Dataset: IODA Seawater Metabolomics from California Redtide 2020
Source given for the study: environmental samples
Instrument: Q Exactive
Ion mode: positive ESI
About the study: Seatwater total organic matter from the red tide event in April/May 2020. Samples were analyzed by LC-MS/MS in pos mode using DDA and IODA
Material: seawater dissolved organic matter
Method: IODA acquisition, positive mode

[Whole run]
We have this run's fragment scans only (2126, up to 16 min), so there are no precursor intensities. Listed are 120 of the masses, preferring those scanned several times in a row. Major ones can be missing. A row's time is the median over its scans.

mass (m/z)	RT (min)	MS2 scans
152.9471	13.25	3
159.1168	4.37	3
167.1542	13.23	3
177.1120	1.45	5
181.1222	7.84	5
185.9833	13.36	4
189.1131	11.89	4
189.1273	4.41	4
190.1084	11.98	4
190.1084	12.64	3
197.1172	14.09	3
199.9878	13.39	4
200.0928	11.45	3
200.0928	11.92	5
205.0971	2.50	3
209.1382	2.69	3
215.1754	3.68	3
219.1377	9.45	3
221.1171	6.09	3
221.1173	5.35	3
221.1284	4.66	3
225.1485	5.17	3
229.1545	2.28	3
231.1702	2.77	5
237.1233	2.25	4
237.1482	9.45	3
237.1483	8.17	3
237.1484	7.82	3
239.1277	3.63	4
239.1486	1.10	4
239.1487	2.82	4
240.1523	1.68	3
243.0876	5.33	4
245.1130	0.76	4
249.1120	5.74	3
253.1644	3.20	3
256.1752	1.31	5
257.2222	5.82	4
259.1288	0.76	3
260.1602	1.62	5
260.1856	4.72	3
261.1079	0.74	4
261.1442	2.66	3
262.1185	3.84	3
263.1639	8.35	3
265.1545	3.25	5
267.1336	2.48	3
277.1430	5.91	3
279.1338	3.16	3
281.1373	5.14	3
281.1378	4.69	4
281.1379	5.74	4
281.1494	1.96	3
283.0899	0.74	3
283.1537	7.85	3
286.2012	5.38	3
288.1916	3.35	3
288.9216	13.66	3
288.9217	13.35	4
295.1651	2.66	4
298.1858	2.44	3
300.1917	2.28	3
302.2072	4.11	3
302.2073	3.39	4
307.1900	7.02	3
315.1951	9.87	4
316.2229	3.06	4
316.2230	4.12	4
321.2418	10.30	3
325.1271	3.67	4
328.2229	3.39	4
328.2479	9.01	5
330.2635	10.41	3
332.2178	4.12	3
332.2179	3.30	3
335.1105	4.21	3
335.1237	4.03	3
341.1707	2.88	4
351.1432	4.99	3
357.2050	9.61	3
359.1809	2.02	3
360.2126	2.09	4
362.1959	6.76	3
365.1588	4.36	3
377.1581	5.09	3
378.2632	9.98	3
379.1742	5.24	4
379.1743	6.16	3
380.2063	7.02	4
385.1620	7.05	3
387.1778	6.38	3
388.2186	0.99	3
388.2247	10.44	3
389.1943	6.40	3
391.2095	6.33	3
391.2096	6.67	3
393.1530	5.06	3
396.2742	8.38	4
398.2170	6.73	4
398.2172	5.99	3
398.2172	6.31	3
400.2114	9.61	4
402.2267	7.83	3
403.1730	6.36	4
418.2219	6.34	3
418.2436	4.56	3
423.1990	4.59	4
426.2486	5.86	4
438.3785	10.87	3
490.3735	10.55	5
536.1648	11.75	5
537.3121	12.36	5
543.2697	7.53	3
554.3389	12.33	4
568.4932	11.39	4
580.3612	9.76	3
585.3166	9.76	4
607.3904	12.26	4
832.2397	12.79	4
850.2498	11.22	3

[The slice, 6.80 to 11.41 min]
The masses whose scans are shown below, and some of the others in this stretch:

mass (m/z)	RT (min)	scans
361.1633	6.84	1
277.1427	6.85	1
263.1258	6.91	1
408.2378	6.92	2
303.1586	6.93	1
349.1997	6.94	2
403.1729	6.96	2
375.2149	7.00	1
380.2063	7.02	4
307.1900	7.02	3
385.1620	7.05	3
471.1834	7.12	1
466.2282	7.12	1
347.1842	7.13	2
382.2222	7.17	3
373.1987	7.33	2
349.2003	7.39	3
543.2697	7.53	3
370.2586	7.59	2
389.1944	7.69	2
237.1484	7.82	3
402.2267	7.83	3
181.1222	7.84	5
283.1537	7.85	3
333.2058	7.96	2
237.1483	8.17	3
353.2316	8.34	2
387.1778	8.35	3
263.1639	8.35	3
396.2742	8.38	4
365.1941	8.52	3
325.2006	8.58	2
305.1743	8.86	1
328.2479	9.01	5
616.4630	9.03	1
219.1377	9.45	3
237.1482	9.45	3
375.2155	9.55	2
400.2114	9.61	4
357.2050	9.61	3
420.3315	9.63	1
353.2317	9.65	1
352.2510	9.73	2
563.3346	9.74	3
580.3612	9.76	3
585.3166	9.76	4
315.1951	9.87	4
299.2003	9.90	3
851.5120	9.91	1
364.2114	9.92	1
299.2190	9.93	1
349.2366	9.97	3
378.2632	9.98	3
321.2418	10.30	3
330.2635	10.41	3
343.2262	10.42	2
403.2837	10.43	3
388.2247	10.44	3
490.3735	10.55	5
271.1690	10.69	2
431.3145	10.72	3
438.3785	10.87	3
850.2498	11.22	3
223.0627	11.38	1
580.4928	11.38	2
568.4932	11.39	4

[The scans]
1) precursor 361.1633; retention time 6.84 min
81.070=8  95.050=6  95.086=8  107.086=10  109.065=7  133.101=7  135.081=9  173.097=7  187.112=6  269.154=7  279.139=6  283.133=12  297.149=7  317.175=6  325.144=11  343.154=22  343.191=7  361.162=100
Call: Formula candidates: C20H25O6+ 0.88. If right, neutral C20H24O6, [M+H]+. Assuming C20H25O6+: peaks explained: 343.154 C20H23O5+, 325.144 C20H21O4+, 317.175 C19H25O4+, 297.149 C19H21O3+, 283.133 C18H19O3+, 279.139 C19H19O2+, 269.154 C18H21O2+, 187.112 C13H15O+, 173.097 C12H13O+, 109.065 C7H9O+, 107.086 C8H11+, 95.086 C7H11+, 95.050 C6H7O+, 81.070 C6H9+. Precursor loses H2O to 343.154, 2 H2O to 325.144, CO2 to 317.175, CH2O2 + H2O to 297.149.

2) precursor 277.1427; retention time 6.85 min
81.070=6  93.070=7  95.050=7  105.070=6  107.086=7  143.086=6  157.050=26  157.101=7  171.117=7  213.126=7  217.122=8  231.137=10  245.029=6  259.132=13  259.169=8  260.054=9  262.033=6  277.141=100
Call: Precursor loses H2O to 259.132, CH2O2 to 231.137, C2H4O2 to 217.122. Small ions: 171.117 C13H15+, 157.101 C12H13+, 157.050 C7H9O4+, 143.086 C11H11+, 107.086 C8H11+, 105.070 C8H9+, 95.050 C6H7O+, 93.070 C7H9+, 81.070 C6H9+.

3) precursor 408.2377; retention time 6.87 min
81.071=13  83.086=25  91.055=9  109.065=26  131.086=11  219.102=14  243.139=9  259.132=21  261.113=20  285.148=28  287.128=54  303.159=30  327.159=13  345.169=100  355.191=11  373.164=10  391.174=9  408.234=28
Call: Small ions: 109.065 C7H9O+, 91.055 C7H7+, 83.086 C6H11+, 81.071 C6H9+.

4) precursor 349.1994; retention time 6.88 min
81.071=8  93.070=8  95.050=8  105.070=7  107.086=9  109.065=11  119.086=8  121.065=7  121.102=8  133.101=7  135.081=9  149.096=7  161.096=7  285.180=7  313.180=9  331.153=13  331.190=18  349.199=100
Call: Precursor loses H2O to 331.190, 2 H2O to 313.180. Small ions: 149.096 C10H13O+, 121.065 C8H9O+, 119.086 C9H11+, 109.065 C7H9O+, 107.086 C8H11+, 105.070 C8H9+, 95.050 C6H7O+, 93.070 C7H9+, 81.071 C6H9+.

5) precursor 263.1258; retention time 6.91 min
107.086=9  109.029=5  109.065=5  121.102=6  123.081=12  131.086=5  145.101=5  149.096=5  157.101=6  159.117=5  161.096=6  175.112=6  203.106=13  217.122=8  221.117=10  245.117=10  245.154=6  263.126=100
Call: Best ion formula, uncertain: C13H20NaO4+. This spectrum alone may not be enough to confirm it. Estimated probability 0.66.
Peak assignments:
  107.086 C8H11+
  109.029 C6H5O2+
  109.065 C7H9O+
  149.096 C10H13O+
  157.101 C12H13+
  159.117 C12H15+
  161.096 C11H13O+
  175.112 C12H15O+
  203.106 C13H15O2+
  221.117 C13H17O3+
  263.126 C13H20NaO4+ (precursor)

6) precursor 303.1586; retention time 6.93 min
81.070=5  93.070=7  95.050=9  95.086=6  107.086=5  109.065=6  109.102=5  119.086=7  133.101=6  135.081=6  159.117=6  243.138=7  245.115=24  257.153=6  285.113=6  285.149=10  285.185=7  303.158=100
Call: Precursor loses H2O to 285.149, CH2O2 to 257.153, C2H4O2 to 243.138. Small ions: 159.117 C12H15+, 119.086 C9H11+, 109.102 C8H13+, 109.065 C7H9O+, 107.086 C8H11+, 95.086 C7H11+, 95.050 C6H7O+, 93.070 C7H9+, 81.070 C6H9+.

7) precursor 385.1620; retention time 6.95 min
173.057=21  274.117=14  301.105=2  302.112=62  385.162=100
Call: Best ion formula, uncertain: C20H26NaO6+. Estimated probability 0.73.
Peak assignments:
  173.057 C9H10NaO2+
  274.117 C14H19NaO4+•
  302.112 C15H19NaO5+•
  385.162 C20H26NaO6+ (precursor)

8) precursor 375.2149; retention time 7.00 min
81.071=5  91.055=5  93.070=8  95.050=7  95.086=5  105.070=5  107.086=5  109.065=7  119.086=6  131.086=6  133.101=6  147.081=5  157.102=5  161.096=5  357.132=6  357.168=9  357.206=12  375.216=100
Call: Best ion formula, uncertain: C22H31O5+. This scan alone may not settle the call. Estimated probability 0.76.
Peak assignments:
  81.071 C6H9+
  91.055 C7H7+
  93.070 C7H9+
  95.050 C6H7O+
  95.086 C7H11+
  105.070 C8H9+
  107.086 C8H11+
  109.065 C7H9O+
  119.086 C9H11+
  147.081 C10H11O+
  157.102 C12H13+
  161.096 C11H13O+
  357.206 C22H29O4+ (H2O lost)
  375.216 C22H31O5+ (precursor)

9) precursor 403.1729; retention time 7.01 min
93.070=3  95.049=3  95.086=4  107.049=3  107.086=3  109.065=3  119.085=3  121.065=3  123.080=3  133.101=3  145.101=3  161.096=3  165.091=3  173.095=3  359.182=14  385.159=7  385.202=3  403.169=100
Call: Small ions: 121.065 C8H9O+, 109.065 C7H9O+, 107.086 C8H11+, 107.049 C7H7O+, 95.086 C7H11+, 95.049 C6H7O+, 93.070 C7H9+.

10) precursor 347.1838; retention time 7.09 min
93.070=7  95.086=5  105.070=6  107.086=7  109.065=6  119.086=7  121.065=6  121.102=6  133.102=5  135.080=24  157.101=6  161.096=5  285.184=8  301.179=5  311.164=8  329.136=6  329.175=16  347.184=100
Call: Precursor loses H2O to 329.175, 2 H2O to 311.164, CH2O2 to 301.179. Small ions: 121.065 C8H9O+, 119.086 C9H11+, 109.065 C7H9O+, 107.086 C8H11+, 105.070 C8H9+, 95.086 C7H11+, 93.070 C7H9+.

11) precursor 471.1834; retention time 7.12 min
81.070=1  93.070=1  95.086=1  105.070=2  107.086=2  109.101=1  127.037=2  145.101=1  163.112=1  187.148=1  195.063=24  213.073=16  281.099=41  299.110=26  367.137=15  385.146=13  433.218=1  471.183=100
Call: [M+Na]+ of C20H32O11, probably CC(O)CC(=O)OC(C)CC(=O)OC(C)CC(=O)OC(C)CC(=O)OC(C)CC(=O)O. Estimated probability 0.77. Class: Carboxylic acids and derivatives.
Peak assignments:
  105.070 C8H9+
  195.063 C8H12NaO4+
  213.073 C8H14NaO5+
  281.099 C12H18NaO6+
  299.110 C12H20NaO7+
  367.137 C16H24NaO8+
  385.146 C16H26NaO9+ (C4H6O2 lost)
  471.183 C20H32NaO11+ (precursor)
Ranked candidates for C20H32O11 [M+Na]+:
  0.77 CC(O)CC(=O)OC(C)CC(=O)OC(C)CC(=O)OC(C)CC(=O)OC(C)CC(=O)O
  0.23 something else

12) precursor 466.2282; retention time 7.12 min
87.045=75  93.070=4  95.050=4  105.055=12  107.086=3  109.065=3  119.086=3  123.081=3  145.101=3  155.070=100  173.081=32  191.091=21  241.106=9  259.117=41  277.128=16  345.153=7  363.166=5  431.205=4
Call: Appears at about the same time as scan 11, and the two masses fit one molecule, C20H32O11, as [M+Na]+ there and [M+NH4]+ here. [M+NH4]+ of C20H32O11, probably CC(O)CC(=O)OC(C)CC(=O)OC(C)CC(=O)OC(C)CC(=O)OC(C)CC(=O)O. Estimated probability 0.72.
Peak assignments:
  87.045 C4H7O2+
  93.070 C7H9+
  105.055 C4H9O3+
  155.070 C8H11O3+
  173.081 C8H13O4+
  191.091 C8H15O5+
  259.117 C12H19O6+
  277.128 C12H21O7+
  363.166 C16H27O9+
Ranked candidates for C20H32O11 [M+NH4]+:
  0.72 CC(O)CC(=O)OC(C)CC(=O)OC(C)CC(=O)OC(C)CC(=O)OC(C)CC(=O)O
  0.28 something else

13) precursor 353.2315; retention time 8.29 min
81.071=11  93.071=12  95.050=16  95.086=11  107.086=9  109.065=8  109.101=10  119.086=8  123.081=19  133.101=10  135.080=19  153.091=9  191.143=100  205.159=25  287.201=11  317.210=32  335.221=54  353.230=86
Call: Precursor loses H2O to 335.221. Small ions: 153.091 C9H13O2+, 119.086 C9H11+, 109.101 C8H13+, 109.065 C7H9O+, 107.086 C8H11+, 95.086 C7H11+, 95.050 C6H7O+, 93.071 C7H9+, 81.071 C6H9+.

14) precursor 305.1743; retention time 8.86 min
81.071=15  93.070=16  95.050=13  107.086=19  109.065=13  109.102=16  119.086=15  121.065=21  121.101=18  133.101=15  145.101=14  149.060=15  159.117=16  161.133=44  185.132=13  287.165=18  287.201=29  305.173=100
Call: Precursor loses H2O to 287.165, C6H10O4 to 159.117. Small ions: 161.133 C12H17+, 159.117 C12H15+, 121.065 C8H9O+, 119.086 C9H11+, 109.102 C8H13+, 109.065 C7H9O+, 107.086 C8H11+, 95.050 C6H7O+, 93.070 C7H9+, 81.071 C6H9+.

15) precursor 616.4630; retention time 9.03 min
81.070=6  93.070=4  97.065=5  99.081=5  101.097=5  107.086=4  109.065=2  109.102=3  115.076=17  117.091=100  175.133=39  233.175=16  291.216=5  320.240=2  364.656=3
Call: [M+NH4]+ of C30H62O11: PPG (10), CC(O)COC(C)COC(C)COC(C)COC(C)COC(C)COC(C)COC(C)COC(C)COC(C)CO, or an isomer much like it. Estimated probability 0.94. Class: Organooxygen compounds.
Peak assignments:
  81.070 C6H9+
  97.065 C6H9O+
  99.081 C6H11O+
  101.097 C6H13O+
  115.076 C6H11O2+
  117.091 C6H13O2+
  175.133 C9H19O3+
  233.175 C12H25O4+
Ranked candidates for C30H62O11 [M+NH4]+:
  0.47 PPG (10), CC(O)COC(C)COC(C)COC(C)COC(C)COC(C)COC(C)COC(C)COC(C)COC(C)CO
  0.10 CC(O)COC(C)COC(C)COC(C)COC(C)COCC(C)OCC(C)OCC(C)OCC(C)OCC(C)O
  0.43 something else

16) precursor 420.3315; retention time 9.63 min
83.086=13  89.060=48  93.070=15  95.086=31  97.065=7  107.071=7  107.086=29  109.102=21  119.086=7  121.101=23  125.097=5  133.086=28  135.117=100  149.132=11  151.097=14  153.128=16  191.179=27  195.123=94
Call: Likely formula C22H42O6 ([M+NH4]+, ion C22H46NO6+). Estimated probability 0.91.
Peak assignments:
  83.086 C6H11+
  93.070 C7H9+
  95.086 C7H11+
  97.065 C6H9O+
  107.071 C4H11O3+
  107.086 C8H11+
  109.102 C8H13+
  119.086 C9H11+
  125.097 C8H13O+
  135.117 C10H15+
  149.132 C11H17+
  151.097 C6H15O4+
  153.128 C10H17O+
  191.179 C14H23+
  195.123 C8H19O5+

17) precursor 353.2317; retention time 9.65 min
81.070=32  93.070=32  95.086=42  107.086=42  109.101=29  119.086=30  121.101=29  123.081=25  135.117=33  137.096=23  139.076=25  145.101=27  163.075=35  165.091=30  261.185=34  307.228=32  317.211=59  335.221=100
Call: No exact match. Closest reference: FA 18:2;O3 ([M+H-H2O]+ 311.2217), shifted by +42.0106 (+C2H2O). 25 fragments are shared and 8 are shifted. Ion formula C20H33O5+. The link is tentative.
Peak assignments:
  81.070 C6H9+
  93.070 C7H9+
  95.086 C7H11+
  107.086 C8H11+
  109.101 C8H13+
  119.086 C9H11+
  135.117 C10H15+
  137.096 C9H13O+
  139.076 C8H11O2+
  165.091 C10H13O2+
  317.211 C20H29O3+ (2 H2O lost)
  335.221 C20H31O4+ (H2O lost)

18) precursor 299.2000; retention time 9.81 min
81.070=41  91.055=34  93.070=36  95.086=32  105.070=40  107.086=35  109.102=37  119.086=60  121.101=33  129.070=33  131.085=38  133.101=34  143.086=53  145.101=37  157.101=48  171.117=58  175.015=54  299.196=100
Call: Small ions: 171.117 C13H15+, 157.101 C12H13+, 143.086 C11H11+, 129.070 C10H9+, 119.086 C9H11+, 109.102 C8H13+, 107.086 C8H11+, 105.070 C8H9+, 95.086 C7H11+, 93.070 C7H9+, 91.055 C7H7+, 81.070 C6H9+. Possible markers: 91.055 (benzyl or tropylium).

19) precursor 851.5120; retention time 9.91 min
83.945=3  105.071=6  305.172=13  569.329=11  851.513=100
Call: Best ion formula, uncertain: C44H76NaO14+. Estimated probability 0.71.
Peak assignments:
  105.071 C8H9+
  305.172 C16H26NaO4+
  569.329 C28H50NaO10+
  851.513 C44H76NaO14+ (precursor)

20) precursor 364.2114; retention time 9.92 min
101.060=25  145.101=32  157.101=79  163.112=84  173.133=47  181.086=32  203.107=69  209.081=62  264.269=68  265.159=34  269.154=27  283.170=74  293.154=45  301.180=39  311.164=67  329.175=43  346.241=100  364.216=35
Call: Composition C20H30NO5+; not identified further. Estimated probability 0.99.
Peak assignments:
  101.060 C5H9O2+
  157.101 C12H13+
  163.112 C11H15O+
  173.133 C13H17+
  181.086 C10H13O3+
  203.107 C13H15O2+
  209.081 C11H13O4+
  265.159 C19H21O+
  269.154 C18H21O2+
  283.170 C19H23O2+
  293.154 C20H21O2+
  301.180 C19H25O3+ (CH5NO2 lost)
  311.164 C20H23O3+ (2 H2O + NH3 lost)
  329.175 C20H25O4+ (H2O + NH3 lost)
  364.216 C20H30NO5+ (precursor)

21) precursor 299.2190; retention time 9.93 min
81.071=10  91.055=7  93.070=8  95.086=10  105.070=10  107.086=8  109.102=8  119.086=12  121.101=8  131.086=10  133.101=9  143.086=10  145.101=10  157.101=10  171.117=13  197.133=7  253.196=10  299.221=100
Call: Composition C15H32NaO4+; not identified further. Another ion of the same compound would help confirm this.

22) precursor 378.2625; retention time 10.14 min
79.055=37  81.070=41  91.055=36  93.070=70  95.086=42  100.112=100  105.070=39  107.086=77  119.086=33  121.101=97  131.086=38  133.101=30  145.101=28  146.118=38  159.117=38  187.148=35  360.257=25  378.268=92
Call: Formula candidates: C22H36NO4+ 0.67. Assuming C22H36NO4+: assigned product ions: 187.148 C14H19+, 159.117 C12H15+, 119.086 C9H11+, 107.086 C8H11+, 105.070 C8H9+, 95.086 C7H11+, 93.070 C7H9+, 91.055 C7H7+, 81.070 C6H9+, 79.055 C6H7+.

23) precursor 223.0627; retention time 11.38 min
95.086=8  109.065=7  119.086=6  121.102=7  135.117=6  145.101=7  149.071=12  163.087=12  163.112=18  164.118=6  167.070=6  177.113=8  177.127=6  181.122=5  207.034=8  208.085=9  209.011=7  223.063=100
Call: Small ions: 149.071 C8H9N2O+, 119.086 C9H11+, 109.065 C7H9O+, 95.086 C7H11+.

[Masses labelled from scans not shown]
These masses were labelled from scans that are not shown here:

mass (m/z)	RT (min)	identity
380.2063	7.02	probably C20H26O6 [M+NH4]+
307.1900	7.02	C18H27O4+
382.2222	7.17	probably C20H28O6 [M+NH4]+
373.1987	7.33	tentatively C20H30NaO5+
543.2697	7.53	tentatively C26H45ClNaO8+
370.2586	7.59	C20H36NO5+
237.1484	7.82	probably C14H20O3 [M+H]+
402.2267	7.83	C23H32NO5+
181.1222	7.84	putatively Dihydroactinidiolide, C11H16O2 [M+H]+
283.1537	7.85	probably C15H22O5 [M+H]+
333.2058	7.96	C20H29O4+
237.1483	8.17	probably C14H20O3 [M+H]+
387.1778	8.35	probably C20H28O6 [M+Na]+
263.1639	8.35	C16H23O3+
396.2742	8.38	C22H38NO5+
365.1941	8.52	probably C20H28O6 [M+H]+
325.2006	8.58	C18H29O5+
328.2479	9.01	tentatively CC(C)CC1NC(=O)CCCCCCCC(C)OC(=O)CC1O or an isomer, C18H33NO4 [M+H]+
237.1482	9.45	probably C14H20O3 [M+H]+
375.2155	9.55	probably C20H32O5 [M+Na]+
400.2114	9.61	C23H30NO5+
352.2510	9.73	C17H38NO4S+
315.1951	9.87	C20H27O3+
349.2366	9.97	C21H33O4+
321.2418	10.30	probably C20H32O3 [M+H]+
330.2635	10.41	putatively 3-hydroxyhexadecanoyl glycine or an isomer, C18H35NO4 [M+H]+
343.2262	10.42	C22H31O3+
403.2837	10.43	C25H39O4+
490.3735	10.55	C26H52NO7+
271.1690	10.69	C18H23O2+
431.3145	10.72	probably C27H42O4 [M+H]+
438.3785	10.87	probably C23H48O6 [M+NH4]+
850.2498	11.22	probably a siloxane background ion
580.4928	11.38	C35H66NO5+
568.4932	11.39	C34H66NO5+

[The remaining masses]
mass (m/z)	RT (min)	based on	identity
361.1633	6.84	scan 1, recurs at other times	no label (perhaps background, or a peak's tail)
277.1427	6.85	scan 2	no label
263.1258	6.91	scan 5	tentatively C13H20NaO4+
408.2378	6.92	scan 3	no label
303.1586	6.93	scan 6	no label
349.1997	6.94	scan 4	no label
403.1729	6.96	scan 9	no label
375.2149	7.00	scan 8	tentatively C22H31O5+
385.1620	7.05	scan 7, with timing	probably [M+Na]+ of the molecule that gives 380.2063 (C20H26O6)
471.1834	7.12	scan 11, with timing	probably [M+Na]+ of the molecule that gives 466.2282 (C20H32O11)
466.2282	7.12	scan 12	likely CC(O)CC(=O)OC(C)CC(=O)OC(C)CC(=O)OC(C)CC(=O)OC(C)CC(=O)O, C20H32O11 [M+NH4]+
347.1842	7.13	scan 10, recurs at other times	no label (perhaps background, or a peak's tail)
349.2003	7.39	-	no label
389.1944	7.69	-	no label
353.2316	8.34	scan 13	no label
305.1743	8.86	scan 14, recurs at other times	no label (perhaps background, or a peak's tail)
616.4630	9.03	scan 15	PPG (10) or an isomer, C30H62O11 [M+NH4]+, usually a lab contaminant
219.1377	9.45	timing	probably [M+H-H2O]+ of the molecule that gives 237.1482 (C14H20O3)
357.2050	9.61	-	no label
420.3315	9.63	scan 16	probably C22H42O6 [M+NH4]+
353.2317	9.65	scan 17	C20H33O5+
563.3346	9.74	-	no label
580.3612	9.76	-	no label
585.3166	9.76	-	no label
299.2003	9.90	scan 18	no label
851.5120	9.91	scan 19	tentatively C44H76NaO14+
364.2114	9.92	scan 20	C20H30NO5+
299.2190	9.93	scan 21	probably C15H32NaO4+
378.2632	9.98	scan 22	no label
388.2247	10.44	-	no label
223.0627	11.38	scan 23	no label

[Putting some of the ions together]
- At 7.02 min, 2 masses probably come from one molecule, C20H26O6: 380.2063 [M+NH4]+ and 385.1620 [M+Na]+.
- At 7.12 min, 2 masses probably come from one molecule, likely CC(O)CC(=O)OC(C)CC(=O)OC(C)CC(=O)OC(C)CC(=O)OC(C)CC(=O)O (C20H32O11): 466.2282 [M+NH4]+ and 471.1834 [M+Na]+.
- At 9.45 min, 2 masses probably come from one molecule, C14H20O3: 237.1482 [M+H]+ and 219.1377 [M+H-H2O]+.